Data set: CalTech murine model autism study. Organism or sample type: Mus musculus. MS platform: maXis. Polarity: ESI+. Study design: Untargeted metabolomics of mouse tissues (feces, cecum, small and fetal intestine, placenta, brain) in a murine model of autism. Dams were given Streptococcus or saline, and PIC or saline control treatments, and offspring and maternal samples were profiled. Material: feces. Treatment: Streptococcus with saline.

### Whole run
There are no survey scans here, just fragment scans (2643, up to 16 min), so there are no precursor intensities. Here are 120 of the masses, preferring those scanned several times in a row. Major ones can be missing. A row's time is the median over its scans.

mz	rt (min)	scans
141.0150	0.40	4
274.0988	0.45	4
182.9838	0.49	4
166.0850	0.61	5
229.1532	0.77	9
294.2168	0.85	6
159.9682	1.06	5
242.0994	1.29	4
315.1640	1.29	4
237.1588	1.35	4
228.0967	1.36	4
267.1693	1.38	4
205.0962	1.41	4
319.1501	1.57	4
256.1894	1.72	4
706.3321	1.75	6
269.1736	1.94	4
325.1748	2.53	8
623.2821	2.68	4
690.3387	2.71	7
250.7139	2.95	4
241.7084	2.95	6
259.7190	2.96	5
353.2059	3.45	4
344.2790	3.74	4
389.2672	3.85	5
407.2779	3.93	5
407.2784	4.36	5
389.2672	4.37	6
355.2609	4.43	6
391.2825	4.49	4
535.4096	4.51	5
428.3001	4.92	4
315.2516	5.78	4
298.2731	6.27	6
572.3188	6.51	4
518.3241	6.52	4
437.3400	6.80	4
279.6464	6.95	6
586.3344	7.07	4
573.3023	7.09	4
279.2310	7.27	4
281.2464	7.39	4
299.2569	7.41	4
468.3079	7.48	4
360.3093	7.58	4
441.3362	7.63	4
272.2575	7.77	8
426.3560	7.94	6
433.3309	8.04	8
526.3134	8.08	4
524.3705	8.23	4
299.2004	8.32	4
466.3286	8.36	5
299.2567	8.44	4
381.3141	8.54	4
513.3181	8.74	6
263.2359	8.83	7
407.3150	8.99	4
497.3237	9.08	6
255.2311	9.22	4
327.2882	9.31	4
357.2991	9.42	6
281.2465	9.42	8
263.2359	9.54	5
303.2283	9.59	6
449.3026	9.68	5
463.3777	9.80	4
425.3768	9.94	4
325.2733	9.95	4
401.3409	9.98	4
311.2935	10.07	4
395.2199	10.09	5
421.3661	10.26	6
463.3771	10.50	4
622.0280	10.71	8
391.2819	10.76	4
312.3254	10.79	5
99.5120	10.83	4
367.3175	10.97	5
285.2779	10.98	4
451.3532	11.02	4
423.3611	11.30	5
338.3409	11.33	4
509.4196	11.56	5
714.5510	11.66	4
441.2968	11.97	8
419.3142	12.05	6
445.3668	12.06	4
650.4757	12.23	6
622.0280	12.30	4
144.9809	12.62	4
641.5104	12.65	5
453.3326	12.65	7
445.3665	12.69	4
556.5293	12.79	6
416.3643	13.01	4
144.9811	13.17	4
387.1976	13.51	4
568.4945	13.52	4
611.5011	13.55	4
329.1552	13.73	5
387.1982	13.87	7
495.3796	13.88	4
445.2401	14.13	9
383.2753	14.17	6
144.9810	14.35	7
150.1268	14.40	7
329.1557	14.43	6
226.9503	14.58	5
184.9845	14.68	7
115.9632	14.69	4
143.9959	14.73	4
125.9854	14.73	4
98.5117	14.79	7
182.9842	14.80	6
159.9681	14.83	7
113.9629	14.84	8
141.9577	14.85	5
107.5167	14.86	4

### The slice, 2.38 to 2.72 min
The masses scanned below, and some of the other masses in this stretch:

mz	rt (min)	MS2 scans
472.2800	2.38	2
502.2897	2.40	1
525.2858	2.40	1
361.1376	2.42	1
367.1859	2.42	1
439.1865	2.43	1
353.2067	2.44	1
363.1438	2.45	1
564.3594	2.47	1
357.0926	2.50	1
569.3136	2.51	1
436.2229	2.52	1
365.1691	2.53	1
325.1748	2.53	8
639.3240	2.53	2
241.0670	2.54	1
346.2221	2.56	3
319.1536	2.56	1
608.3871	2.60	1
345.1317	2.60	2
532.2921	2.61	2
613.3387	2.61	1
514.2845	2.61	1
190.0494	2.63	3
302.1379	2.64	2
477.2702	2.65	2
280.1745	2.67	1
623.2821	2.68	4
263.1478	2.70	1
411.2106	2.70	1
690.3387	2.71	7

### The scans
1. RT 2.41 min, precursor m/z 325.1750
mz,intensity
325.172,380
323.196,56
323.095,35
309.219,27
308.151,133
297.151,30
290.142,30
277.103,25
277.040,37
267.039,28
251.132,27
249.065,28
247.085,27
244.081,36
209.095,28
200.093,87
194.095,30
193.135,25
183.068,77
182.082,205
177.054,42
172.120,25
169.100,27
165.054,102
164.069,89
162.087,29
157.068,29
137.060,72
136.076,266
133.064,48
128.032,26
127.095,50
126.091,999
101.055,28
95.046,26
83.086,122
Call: Best ion formula, uncertain: C16H25N2O5+.
Fragment ions:
  83.086: C6H11+
  126.091: C7H12NO+
  133.064: C9H9O+
  136.076: C8H10NO+
  164.069: C9H10NO2+
  165.054: C9H9O3+
  177.054: C10H9O3+
  325.172: C16H25N2O5+ precursor

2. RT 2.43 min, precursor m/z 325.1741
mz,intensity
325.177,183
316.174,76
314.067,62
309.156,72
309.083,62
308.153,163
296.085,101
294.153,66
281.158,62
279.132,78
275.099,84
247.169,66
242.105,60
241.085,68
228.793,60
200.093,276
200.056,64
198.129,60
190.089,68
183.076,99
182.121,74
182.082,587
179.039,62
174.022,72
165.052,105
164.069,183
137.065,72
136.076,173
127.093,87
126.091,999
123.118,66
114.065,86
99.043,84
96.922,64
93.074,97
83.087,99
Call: Best ion formula, uncertain: C16H25N2O5+. The call may need more than this one scan.
Fragment ions:
  99.043: C5H7O2+
  126.091: C7H12NO+
  136.076: C8H10NO+
  164.069: C9H10NO2+
  183.076: C8H11N2O3+
  279.132: C14H19N2O4+ (C2H6O lost)
  325.177: C16H25N2O5+ precursor

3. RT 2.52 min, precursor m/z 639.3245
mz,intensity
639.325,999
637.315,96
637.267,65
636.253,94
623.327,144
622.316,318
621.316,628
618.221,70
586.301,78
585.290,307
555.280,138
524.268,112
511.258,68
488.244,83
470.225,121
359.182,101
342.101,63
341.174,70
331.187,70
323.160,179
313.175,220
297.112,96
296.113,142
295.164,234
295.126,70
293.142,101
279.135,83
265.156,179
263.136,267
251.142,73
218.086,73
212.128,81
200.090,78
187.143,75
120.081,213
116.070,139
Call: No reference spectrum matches. No confident formula. Mass differences fit 3 H2O to 585.290. By mass alone: 120.081 C8H10N+, 116.070 C5H10NO2+. Commonly read as 120.081 (phenylalanine immonium), though other structures fit.

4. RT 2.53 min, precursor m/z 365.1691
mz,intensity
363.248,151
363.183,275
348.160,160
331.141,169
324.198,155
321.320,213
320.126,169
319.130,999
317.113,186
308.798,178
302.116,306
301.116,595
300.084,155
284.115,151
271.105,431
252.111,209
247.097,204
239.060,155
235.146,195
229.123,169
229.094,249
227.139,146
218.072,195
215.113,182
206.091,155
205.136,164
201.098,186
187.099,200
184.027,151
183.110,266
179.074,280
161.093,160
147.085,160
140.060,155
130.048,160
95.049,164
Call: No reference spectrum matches. No confident formula. By mass alone: 95.049 C6H7O+.

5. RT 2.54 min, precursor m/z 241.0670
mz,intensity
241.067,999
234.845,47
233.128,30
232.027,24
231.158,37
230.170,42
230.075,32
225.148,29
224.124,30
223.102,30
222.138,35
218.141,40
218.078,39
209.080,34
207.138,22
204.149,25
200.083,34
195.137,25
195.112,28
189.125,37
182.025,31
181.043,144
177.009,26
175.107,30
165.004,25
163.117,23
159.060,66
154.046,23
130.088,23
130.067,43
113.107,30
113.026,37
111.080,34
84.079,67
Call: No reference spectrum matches. No confident formula. By mass alone: 111.080 C7H11O+.

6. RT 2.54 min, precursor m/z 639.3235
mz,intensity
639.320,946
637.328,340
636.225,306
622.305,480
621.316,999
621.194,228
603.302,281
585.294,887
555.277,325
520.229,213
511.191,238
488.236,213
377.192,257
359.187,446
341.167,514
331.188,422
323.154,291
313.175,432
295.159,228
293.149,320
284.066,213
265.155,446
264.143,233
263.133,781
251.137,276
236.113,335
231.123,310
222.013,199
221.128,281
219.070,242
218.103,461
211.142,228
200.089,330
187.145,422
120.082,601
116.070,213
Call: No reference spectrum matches. No confident formula. Mass differences fit 2 H2O to 603.302. By mass alone: 116.070 C5H10NO2+.

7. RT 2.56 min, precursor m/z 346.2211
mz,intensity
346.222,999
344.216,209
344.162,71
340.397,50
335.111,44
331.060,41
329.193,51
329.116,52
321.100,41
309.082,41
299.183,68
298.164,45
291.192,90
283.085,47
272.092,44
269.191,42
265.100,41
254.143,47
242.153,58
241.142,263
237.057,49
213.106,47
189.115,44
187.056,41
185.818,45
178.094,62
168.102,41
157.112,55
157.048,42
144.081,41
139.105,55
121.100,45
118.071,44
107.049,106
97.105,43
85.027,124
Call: Best ion formula, uncertain: C17H32NO6+. The call may need more than this one scan.

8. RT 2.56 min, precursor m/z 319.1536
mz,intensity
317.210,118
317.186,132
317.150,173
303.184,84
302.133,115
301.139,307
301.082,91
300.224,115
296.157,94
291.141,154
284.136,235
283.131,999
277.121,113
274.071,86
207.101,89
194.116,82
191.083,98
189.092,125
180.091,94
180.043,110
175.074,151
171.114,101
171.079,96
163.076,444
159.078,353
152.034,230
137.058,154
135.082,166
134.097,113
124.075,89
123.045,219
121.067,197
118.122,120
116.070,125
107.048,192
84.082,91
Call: C18H23O5+; most likely C18H22O5 as [M+H]+. No structure assigned.

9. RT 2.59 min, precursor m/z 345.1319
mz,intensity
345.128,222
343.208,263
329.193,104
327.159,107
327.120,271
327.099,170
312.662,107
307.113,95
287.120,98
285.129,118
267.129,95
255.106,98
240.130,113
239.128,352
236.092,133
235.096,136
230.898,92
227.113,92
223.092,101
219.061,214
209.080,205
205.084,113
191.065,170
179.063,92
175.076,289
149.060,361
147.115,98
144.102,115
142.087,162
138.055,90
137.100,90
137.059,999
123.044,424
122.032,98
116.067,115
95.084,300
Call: C19H21O6+; most likely C19H20O6 as [M+H]+. No structure assigned.
Fragment ions:
  95.084: C7H11+
  123.044: C7H7O2+
  137.059: C8H9O2+
  149.060: C9H9O2+
  205.084: C12H13O3+
  209.080: C11H13O4+
  235.096: C13H15O4+
  327.120: C19H19O5+ (H2O lost)
  345.128: C19H21O6+ precursor
Candidates for C19H20O6 [M+H]+, with the chance of each:
  COc1cc(CC2COc3c(ccc(OC)c3OC)C2=O)ccc1O 14%
  COc1cc(CC2COc3c(C)c(O)c(C)c(O)c3C2=O)ccc1O 13%
  COc1cc(CC2COc3c(C)c(OC)cc(O)c3C2=O)ccc1O 7%
  none of these 66%

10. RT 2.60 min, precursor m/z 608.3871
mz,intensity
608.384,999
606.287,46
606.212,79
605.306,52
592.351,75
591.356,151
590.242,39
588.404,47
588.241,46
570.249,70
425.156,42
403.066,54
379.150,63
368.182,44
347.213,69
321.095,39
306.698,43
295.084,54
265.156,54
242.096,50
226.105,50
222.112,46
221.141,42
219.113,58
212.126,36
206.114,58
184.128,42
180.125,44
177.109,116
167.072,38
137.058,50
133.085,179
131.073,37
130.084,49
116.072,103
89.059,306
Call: Best ion formula, uncertain: C26H58NO14+. This scan alone may not settle the call.

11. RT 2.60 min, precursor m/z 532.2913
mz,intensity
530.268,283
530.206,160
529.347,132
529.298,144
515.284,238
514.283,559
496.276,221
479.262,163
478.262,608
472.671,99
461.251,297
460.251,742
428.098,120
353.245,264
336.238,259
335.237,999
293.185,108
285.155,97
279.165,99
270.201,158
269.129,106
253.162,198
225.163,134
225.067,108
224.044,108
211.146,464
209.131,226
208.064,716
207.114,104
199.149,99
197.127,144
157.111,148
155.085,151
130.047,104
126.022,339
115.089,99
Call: C26H46NO8S+; most likely C26H45NO8S as [M+H]+. No structure assigned. Class: Steroids and steroid derivatives.
Fragment ions:
  126.022: C2H8NO3S+
  155.085: C12H11+
  208.064: C7H14NO4S+
  209.131: C16H17+
  211.146: C16H19+
  224.044: C14H8O3+•
  225.163: C17H21+
  335.237: C24H31O+
  353.245: C24H33O2+
  460.251: C26H38NO4S+
  478.262: C26H40NO5S+ (3 H2O lost)
  514.283: C26H44NO7S+ (H2O lost)
Candidates for C26H45NO8S [M+H]+, with the chance of each:
  CC(CCC(=O)NCCS(=O)(=O)O)C1CCC2C3C(O)CC4C(O)C(O)CCC4(C)C3CC(O)C12C 20%
  CCC12CCC(O)CC1C(O)C(O)C1C3CCC(C(C)CCC(=O)NCCS(=O)(=O)O)C3C(O)CC12 16%
  none of these 64%

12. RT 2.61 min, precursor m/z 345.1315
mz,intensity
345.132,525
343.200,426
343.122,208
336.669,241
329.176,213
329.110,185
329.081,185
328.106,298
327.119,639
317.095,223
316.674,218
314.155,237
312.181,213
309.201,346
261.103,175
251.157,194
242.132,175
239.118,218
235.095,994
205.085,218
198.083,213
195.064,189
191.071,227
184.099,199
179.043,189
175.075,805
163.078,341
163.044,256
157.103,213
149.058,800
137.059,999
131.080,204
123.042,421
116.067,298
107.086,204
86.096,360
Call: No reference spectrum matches. Tentative formulas, best first: C18H18N4NaO2+, score 0.11. Mass differences fit H2O to 327.119. By mass alone: 131.080 C5H11N2O2+, 107.086 C8H11+, 86.096 C5H12N+. Commonly read as 86.096 (leucine or isoleucine immonium), though other structures fit.

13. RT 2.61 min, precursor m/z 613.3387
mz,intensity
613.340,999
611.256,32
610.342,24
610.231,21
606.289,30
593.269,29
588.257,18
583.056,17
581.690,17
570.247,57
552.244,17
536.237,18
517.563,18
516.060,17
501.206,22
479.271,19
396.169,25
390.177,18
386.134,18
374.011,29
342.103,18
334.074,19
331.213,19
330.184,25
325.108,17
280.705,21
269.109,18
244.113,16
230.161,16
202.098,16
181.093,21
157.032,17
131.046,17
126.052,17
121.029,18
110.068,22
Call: Best ion formula, uncertain: C26H54NaO14+. Another ion of the same compound would help confirm this.

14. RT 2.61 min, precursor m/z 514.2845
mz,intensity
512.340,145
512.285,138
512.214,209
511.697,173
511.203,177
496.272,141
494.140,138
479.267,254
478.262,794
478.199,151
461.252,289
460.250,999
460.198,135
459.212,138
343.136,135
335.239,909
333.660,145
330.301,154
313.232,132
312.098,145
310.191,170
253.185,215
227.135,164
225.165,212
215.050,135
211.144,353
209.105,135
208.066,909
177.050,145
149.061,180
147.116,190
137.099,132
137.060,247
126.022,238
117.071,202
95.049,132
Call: Best ion formula, uncertain: C26H44NO7S+.

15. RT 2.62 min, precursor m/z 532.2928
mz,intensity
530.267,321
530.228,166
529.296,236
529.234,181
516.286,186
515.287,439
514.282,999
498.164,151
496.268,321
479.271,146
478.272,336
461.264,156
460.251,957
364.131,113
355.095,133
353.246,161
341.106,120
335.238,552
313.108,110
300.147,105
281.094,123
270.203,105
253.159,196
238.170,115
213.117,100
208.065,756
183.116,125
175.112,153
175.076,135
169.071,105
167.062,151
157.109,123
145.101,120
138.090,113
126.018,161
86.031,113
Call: Composition C26H46NO8S+; not identified further. Class: Steroids and steroid derivatives.
Fragment ions:
  126.018: C5H4NO3+
  138.090: C8H12NO+
  145.101: C11H13+
  183.116: C14H15+
  238.170: C18H22+•
  253.159: C18H21O+
  300.147: C11H26NO6S+
  313.108: C15H21O5S+
  335.238: C21H35OS+
  353.246: C24H33O2+
  460.251: C26H38NO4S+
  496.268: C26H42NO6S+ (2 H2O lost)
  514.282: C26H44NO7S+ (H2O lost)
Candidates for C26H45NO8S [M+H]+, with the chance of each:
  CC(CCC(=O)NCCS(=O)(=O)O)C1CCC2C3C(O)CC4C(O)C(O)CCC4(C)C3CC(O)C12C 12%
  CCC12CCC(O)CC1C(O)C(O)C1C3CCC(C(C)CCC(=O)NCCS(=O)(=O)O)C3C(O)CC12 6%
  CC(CC(O)C(=O)NCCS(=O)(=O)O)C1CCC2C3C(O)CC4CC(O)CCC4(C)C3CC(O)C12C 6%
  CC(CCC(=O)NCCS(=O)(=O)O)C1CCC2C3C(O)C(O)C4CC(O)CCC4(C)C3CC(O)C12C (in silico) 3%
  none of these 73%

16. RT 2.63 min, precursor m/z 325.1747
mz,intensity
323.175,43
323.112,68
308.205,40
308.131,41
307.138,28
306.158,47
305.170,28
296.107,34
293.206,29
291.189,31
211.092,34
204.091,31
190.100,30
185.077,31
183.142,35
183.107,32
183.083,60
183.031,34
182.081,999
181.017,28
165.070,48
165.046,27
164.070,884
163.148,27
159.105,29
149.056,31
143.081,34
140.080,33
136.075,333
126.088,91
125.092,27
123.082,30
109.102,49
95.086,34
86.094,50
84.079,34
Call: C16H25N2O5+; most likely C16H24N2O5 as [M+H]+. No structure assigned. This scan alone may not settle the call.
Fragment ions:
  136.075: C8H10NO+
  164.070: C9H10NO2+
  182.081: C9H12NO3+

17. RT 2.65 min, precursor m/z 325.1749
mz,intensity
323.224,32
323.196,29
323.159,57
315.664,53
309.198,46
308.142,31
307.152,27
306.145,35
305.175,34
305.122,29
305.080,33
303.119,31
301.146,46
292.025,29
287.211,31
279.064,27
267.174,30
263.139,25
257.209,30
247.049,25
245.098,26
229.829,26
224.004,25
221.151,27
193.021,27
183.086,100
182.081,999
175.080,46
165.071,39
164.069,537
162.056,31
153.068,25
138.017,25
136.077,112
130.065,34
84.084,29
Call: C16H25N2O5+; most likely C16H24N2O5 as [M+H]+. No structure assigned. This scan alone may not settle the call.
Fragment ions:
  164.069: C9H10NO2+
  182.081: C9H12NO3+

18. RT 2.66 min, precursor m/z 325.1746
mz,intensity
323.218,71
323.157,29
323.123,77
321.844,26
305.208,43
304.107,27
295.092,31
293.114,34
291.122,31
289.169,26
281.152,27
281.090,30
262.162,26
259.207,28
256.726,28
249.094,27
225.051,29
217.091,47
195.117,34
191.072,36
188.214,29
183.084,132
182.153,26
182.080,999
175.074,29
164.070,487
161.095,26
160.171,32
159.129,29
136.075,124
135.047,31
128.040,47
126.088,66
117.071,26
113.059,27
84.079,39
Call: C16H25N2O5+; most likely C16H24N2O5 as [M+H]+. No structure assigned.
Fragment ions:
  136.075: C8H10NO+
  164.070: C9H10NO2+
  182.080: C9H12NO3+

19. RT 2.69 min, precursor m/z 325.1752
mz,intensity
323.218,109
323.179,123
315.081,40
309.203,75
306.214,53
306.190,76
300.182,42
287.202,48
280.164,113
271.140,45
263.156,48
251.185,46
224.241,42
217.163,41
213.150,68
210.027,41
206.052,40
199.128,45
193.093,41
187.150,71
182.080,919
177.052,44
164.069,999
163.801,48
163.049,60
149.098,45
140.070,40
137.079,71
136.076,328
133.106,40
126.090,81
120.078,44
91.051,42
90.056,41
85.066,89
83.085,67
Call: C16H25N2O5+; most likely C16H24N2O5 as [M+H]+. No structure assigned.
Fragment ions:
  83.085: C6H11+
  126.090: C7H12NO+
  136.076: C8H10NO+
  163.049: C8H7N2O2+
  164.069: C9H10NO2+
  182.080: C9H12NO3+
Candidates for C16H24N2O5 [M+H]+, with the chance of each:
  CCOC(=O)C=CC(CC1CCNC1=O)NC(=O)CCC(C)=O 6%
  O=C(NCCCCCCO)On1c(O)c2c(c1O)C1CCC2C1 6%
  none of these 88%

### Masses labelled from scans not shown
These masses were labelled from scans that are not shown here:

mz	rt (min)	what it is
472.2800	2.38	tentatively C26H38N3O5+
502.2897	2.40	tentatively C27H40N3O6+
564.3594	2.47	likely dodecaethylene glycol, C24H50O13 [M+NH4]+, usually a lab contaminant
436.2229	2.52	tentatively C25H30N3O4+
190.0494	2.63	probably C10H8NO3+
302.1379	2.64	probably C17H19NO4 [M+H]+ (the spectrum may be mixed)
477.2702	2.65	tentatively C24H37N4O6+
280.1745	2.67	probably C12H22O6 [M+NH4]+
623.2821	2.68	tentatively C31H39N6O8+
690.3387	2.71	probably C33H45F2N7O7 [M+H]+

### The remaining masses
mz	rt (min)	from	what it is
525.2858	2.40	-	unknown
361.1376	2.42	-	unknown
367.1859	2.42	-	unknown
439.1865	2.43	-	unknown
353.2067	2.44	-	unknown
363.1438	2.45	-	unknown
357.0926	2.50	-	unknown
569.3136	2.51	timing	probably [M+Na]+ of the molecule that gives 564.3594 (likely dodecaethylene glycol), usually a lab contaminant
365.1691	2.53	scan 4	unknown
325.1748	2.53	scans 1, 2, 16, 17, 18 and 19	probably C16H24N2O5 [M+H]+
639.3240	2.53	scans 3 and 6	unknown
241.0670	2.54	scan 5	unknown
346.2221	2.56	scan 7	tentatively C17H32NO6+
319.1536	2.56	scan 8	probably C18H22O5 [M+H]+
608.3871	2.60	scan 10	tentatively C26H58NO14+
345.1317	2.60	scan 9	probably C19H20O6 [M+H]+
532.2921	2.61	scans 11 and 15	probably C26H45NO8S [M+H]+
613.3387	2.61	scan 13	tentatively C26H54NaO14+
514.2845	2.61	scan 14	tentatively C26H44NO7S+
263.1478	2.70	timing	probably [M+H]+ of the molecule that gives 280.1745 (C12H22O6)
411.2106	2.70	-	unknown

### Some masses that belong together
- At 2.47 min, 2 masses probably come from one molecule, likely dodecaethylene glycol (C24H50O13), usually a lab contaminant: 564.3594 [M+NH4]+ and 569.3136 [M+Na]+.
- At 2.67 min, 2 masses probably come from one molecule, C12H22O6: 280.1745 [M+NH4]+ and 263.1478 [M+H]+.